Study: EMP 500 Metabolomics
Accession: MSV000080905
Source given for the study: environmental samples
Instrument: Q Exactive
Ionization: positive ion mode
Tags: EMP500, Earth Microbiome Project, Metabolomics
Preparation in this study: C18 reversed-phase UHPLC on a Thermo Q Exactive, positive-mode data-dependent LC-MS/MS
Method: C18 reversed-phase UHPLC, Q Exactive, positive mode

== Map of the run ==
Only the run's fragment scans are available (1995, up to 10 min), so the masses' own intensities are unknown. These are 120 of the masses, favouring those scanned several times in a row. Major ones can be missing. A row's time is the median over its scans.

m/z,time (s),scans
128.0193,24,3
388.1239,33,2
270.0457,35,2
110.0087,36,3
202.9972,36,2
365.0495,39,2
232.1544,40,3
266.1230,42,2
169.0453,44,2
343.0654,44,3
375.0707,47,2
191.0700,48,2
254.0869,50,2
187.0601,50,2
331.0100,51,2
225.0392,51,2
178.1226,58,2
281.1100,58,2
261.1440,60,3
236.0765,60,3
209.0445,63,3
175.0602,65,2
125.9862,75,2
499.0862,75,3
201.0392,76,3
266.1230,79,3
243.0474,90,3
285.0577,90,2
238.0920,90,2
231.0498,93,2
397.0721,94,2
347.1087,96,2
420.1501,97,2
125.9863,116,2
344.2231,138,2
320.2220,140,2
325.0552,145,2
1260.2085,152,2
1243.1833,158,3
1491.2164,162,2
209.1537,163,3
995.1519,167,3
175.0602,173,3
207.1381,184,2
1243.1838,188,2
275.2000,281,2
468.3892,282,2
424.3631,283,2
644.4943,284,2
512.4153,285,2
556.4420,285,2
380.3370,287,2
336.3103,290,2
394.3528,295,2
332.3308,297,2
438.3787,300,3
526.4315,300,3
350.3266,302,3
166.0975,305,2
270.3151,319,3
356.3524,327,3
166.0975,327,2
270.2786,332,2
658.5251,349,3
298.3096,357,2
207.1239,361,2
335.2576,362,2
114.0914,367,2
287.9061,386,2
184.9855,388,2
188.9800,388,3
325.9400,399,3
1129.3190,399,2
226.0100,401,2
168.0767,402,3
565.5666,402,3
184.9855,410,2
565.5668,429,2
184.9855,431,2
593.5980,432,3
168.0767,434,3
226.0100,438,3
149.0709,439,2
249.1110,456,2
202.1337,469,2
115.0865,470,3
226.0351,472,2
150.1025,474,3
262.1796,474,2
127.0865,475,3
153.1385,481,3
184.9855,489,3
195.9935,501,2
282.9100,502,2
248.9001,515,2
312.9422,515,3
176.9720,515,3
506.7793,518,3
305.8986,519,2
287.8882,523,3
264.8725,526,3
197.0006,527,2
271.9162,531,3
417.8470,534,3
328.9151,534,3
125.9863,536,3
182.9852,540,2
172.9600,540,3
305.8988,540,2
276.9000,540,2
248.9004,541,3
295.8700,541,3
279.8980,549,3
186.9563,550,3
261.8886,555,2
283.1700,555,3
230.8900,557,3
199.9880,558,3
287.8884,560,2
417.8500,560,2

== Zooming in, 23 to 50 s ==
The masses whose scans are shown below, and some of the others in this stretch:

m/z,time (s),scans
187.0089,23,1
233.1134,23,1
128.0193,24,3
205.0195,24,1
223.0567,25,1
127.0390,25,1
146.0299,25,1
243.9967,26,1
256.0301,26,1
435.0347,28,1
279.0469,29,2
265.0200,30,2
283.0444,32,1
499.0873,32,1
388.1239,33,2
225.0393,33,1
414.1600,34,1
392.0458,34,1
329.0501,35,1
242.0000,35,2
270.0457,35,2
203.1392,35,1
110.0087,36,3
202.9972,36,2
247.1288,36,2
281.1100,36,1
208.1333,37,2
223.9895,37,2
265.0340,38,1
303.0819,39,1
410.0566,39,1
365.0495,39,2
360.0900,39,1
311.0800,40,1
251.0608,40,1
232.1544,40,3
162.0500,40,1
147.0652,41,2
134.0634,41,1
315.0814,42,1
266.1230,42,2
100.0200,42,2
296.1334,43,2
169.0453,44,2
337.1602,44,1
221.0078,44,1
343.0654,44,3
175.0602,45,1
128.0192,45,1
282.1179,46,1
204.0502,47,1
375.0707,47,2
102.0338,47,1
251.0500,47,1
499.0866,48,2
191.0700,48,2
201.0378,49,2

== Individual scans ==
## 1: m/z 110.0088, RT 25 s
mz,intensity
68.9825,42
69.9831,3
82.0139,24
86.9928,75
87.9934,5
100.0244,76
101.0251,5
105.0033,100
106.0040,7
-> Likely magnesium adduct ion: MgC3H4NO2+.

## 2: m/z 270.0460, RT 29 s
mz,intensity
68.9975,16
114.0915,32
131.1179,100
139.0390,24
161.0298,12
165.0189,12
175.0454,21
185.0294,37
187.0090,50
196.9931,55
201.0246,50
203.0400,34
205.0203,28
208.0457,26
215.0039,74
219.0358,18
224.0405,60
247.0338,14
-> Neutral losses: CH2O2 to 224.0405.

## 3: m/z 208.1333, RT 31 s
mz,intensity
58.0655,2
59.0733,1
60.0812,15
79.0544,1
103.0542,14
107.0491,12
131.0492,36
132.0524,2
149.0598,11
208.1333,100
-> Fragments: 149.0598 C9H9O2+, 131.0492 C9H7O+, 107.0491 C7H7O+, 60.0812 C3H10N+. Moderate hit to Phenylalanine betaine, C[N+](C)(C)C(Cc1ccccc1)C(=O)[O-]; C12H17NO2 as [M+H]+. The formula is firmer than the structure.

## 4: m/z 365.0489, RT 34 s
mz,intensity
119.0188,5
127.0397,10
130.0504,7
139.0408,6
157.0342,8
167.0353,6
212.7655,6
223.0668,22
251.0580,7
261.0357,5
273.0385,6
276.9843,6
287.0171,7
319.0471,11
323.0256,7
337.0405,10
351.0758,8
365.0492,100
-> The ion is C14H14NaO10+. This ion alone may not settle the call.

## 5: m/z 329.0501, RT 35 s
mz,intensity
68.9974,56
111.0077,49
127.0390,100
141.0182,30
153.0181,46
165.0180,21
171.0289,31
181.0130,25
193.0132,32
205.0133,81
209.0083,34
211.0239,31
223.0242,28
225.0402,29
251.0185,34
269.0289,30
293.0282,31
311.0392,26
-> Assigned ions: 127.0390 C6H7O3+, 111.0077 C5H3O3+, 68.9974 C3HO2+. The ion is C13H13O10+.

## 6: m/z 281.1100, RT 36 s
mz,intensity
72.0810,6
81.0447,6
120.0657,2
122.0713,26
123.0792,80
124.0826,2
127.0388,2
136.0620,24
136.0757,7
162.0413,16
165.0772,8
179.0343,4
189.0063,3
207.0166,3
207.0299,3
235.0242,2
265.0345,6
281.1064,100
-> Low-mass fragments fit 81.0447 C4H5N2+, 72.0810 C4H10N+.

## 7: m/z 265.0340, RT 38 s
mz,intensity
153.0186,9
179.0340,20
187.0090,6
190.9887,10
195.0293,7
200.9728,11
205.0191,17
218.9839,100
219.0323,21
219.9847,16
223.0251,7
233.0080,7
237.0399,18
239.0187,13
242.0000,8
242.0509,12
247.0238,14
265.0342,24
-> Peaks explained: 237.0399 C11H9O6+, 179.0340 C9H7O4+. Tentative composition C12H9O7+. Some main peaks are unassigned, so the spectrum may be mixed.

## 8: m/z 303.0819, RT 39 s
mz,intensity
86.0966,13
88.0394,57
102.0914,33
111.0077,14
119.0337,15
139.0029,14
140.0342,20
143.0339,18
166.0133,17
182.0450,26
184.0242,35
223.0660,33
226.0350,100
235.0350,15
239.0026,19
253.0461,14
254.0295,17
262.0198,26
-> Assigned product ions: 226.0350 C9H8NO6+, 184.0242 C7H6NO5+, 182.0450 C8H8NO4+, 140.0342 C6H6NO3+, 102.0914 C5H12NO+, 88.0394 C3H6NO2+. Likely formula C11H14N2O8 ([M+H]+, ion C11H15N2O8+). Class: Carboxylic acids and derivatives.

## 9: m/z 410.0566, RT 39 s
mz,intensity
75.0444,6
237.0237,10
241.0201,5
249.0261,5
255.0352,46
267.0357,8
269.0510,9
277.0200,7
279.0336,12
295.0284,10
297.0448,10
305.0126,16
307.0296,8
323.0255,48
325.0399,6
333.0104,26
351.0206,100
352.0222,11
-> Ranked ion formulas (unconfirmed): C13H16NO14+ 0.67; C14H20NO9S2+ 0.27. If C13H16NO14+: peaks explained: 351.0206 C11H11O13+, 333.0104 C11H9O12+, 323.0255 C10H11O12+, 255.0352 C7H11O10+.

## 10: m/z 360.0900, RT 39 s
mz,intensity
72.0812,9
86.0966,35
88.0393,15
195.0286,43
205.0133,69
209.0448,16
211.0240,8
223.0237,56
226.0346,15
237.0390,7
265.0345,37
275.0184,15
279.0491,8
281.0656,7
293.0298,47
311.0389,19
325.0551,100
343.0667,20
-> Low-mass fragments fit 88.0393 C3H6NO2+, 86.0966 C5H12N+, 72.0812 C4H10N+. Possible markers: 86.0966 (leucine or isoleucine immonium).

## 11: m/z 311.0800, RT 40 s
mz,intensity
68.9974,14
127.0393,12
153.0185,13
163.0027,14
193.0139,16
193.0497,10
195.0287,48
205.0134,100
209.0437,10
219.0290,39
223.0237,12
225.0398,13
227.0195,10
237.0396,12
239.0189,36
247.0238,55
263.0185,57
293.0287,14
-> Low-mass fragments fit 127.0393 C6H7O3+.

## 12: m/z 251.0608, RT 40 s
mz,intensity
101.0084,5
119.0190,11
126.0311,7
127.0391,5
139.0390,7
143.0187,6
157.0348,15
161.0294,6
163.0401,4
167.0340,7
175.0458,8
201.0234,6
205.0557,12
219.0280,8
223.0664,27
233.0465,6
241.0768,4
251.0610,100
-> Neutral losses: CO to 223.0664, CH2O2 to 205.0557, C5H8O4 to 119.0190.

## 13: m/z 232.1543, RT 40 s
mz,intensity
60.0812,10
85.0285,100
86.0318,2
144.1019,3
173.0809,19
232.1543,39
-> Peaks explained: 173.0809 C8H13O4+, 85.0285 C4H5O2+, 60.0812 C3H10N+. CAR 4:0, C11H22NO4, [M]+ (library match).

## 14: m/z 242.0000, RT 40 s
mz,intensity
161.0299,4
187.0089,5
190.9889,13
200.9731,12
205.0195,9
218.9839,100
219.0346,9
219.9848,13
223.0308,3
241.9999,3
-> Reads as inorganic or metal-containing ion.

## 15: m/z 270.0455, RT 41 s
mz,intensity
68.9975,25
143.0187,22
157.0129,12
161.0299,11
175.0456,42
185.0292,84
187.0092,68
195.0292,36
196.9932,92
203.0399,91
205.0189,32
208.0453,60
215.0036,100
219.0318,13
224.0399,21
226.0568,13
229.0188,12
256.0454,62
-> Assigned ions: 215.0036 C5H6ClF2N2O3+, 208.0453 C7H9ClF2N3+, 203.0399 C5H10ClF2N2O2+, 196.9932 C5H4ClF2N2O2+, 187.0092 C4H6ClF2N2O2+, 185.0292 C5H8ClF2N2O+. Ion C8H11ClF2N3O3+; neutral C8H10ClF2N3O3, RDBE 4; structure open.

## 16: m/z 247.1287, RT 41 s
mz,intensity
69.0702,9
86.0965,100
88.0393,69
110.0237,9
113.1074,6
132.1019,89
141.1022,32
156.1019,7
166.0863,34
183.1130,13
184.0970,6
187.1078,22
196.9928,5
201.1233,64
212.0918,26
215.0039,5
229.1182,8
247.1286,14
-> Fragments: 201.1233 C9H17N2O3+, 132.1019 C6H14NO2+, 88.0393 C3H6NO2+, 86.0965 C5H12N+. C10H18N2O5, seen as [M+H]+. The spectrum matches aspartylleucine, CC(C)CC(NC(=O)C(N)CC(=O)O)C(=O)O (MSI level 2). No standard was run, so an isomer is possible. Belongs to Organic acids and derivatives > Carboxylic acids and derivatives.

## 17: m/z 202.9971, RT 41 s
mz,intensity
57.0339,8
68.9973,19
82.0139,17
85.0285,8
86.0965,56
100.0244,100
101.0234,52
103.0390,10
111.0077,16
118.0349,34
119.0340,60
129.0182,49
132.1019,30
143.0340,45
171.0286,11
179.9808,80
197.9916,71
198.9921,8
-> Low-mass fragments fit 111.0077 C5H3O3+.

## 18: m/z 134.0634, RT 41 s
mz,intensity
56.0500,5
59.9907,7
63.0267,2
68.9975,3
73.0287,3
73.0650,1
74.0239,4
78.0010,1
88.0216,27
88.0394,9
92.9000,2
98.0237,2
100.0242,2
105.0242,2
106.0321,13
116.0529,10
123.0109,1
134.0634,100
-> Peaks explained: 116.0529 C5H10NS+, 106.0321 C3H8NOS+, 88.0216 C3H6NS+, 59.9907 CH2NS+. Likely formula C5H11NOS ([M+H]+, ion C5H12NOS+).

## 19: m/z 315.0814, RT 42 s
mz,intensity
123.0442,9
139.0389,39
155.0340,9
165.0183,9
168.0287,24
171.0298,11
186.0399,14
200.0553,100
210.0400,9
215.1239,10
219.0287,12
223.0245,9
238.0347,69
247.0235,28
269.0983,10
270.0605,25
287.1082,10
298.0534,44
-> Neutral losses: CH3NO to 270.0605, C5H7NO3 to 186.0399.

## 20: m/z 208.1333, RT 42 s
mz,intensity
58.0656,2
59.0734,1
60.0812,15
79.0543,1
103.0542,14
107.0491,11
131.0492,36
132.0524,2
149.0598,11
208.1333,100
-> Assigned product ions: 131.0492 C9H7O+, 107.0491 C7H7O+, 60.0812 C3H10N+. Tentative: Phenylalanine betaine (C12H17NO2, [M+H]+), c1ccccc1CC(C(=O)[O-])[N+](C)(C)C, or a close isomer.

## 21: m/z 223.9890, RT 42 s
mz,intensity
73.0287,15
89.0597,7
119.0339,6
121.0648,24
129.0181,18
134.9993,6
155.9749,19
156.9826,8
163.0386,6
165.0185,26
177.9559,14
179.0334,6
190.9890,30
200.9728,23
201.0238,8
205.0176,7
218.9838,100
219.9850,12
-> Reads as inorganic or metal-containing ion. A better scan would help confirm this.

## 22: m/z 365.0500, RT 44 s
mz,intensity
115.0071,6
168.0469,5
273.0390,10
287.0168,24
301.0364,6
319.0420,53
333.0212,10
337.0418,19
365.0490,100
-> Likely formula C14H14O10 ([M+Na]+, ion C14H14NaO10+). This ion alone may not settle the call.

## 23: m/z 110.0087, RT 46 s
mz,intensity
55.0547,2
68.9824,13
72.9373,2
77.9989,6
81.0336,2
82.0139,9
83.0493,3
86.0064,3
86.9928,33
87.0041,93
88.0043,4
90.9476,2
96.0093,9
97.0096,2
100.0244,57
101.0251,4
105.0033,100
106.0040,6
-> Likely magnesium adduct ion: MgC3H4NO2+.

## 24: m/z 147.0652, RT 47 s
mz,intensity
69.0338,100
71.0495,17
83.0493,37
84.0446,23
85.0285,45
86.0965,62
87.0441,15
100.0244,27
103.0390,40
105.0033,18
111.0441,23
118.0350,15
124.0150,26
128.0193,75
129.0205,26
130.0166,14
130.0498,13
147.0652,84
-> Neutral losses: 2 H2O to 111.0441, C2H4O2 to 87.0441, CH2O2 + H2O to 83.0493. Low-mass fragments fit 103.0390 C4H7O3+, 85.0285 C4H5O2+, 84.0446 C4H6NO+, 83.0493 C5H7O+, 69.0338 C4H5O+. Possible markers: 84.0446 (glutamate or glutamine fragment).

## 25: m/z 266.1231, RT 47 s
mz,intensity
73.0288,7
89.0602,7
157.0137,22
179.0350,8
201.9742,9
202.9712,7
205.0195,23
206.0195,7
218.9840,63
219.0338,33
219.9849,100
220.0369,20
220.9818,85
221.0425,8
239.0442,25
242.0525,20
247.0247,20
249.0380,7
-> Tentative composition C11H16N5O3+. A better scan would help confirm this. Some main peaks are unassigned, so the spectrum may be mixed.

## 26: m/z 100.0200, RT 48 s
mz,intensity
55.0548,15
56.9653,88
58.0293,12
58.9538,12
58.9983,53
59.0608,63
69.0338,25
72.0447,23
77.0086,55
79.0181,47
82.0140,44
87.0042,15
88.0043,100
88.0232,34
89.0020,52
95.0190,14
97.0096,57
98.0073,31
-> No confident match or formula.

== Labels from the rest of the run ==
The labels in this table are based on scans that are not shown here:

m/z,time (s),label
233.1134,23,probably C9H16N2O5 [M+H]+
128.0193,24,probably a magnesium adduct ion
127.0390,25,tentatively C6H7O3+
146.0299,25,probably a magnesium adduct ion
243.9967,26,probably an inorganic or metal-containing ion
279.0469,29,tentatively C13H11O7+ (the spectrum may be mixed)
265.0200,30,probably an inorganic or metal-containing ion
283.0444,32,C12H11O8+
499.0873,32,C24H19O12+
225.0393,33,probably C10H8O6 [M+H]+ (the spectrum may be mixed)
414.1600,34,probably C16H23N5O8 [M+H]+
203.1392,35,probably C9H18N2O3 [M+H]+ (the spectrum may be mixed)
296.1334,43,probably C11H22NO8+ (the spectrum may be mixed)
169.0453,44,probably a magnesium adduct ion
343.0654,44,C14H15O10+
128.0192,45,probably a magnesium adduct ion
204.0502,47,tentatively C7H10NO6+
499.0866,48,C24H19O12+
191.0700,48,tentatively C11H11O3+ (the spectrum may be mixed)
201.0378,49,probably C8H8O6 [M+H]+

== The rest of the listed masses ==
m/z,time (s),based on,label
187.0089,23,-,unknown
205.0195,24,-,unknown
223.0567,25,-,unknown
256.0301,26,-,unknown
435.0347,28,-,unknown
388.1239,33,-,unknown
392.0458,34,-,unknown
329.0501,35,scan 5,C13H13O10+
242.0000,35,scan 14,probably an inorganic or metal-containing ion
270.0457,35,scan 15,C8H11ClF2N3O3+
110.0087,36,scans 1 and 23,probably a magnesium adduct ion
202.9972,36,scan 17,unknown
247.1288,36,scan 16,"putatively aspartylleucine or an isomer, C10H18N2O5 [M+H]+"
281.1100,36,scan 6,unknown
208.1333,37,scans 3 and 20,"tentatively Phenylalanine betaine or an isomer, C12H17NO2 [M+H]+"
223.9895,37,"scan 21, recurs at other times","probably an inorganic or metal-containing ion (perhaps background, or a peak's tail)"
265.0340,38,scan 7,tentatively C12H9O7+ (the spectrum may be mixed)
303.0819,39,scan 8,probably C11H14N2O8 [M+H]+
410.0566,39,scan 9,unknown
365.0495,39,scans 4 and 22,probably C14H14O10 [M+Na]+
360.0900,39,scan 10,unknown
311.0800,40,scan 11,unknown
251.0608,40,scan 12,unknown
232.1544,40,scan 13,"putatively CAR 4:0, C11H22NO4 [M]+"
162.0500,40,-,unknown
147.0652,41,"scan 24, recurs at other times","unknown (perhaps background, or a peak's tail)"
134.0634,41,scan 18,probably C5H11NOS [M+H]+
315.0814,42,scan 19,unknown
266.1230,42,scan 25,tentatively C11H16N5O3+ (the spectrum may be mixed)
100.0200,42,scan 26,unknown
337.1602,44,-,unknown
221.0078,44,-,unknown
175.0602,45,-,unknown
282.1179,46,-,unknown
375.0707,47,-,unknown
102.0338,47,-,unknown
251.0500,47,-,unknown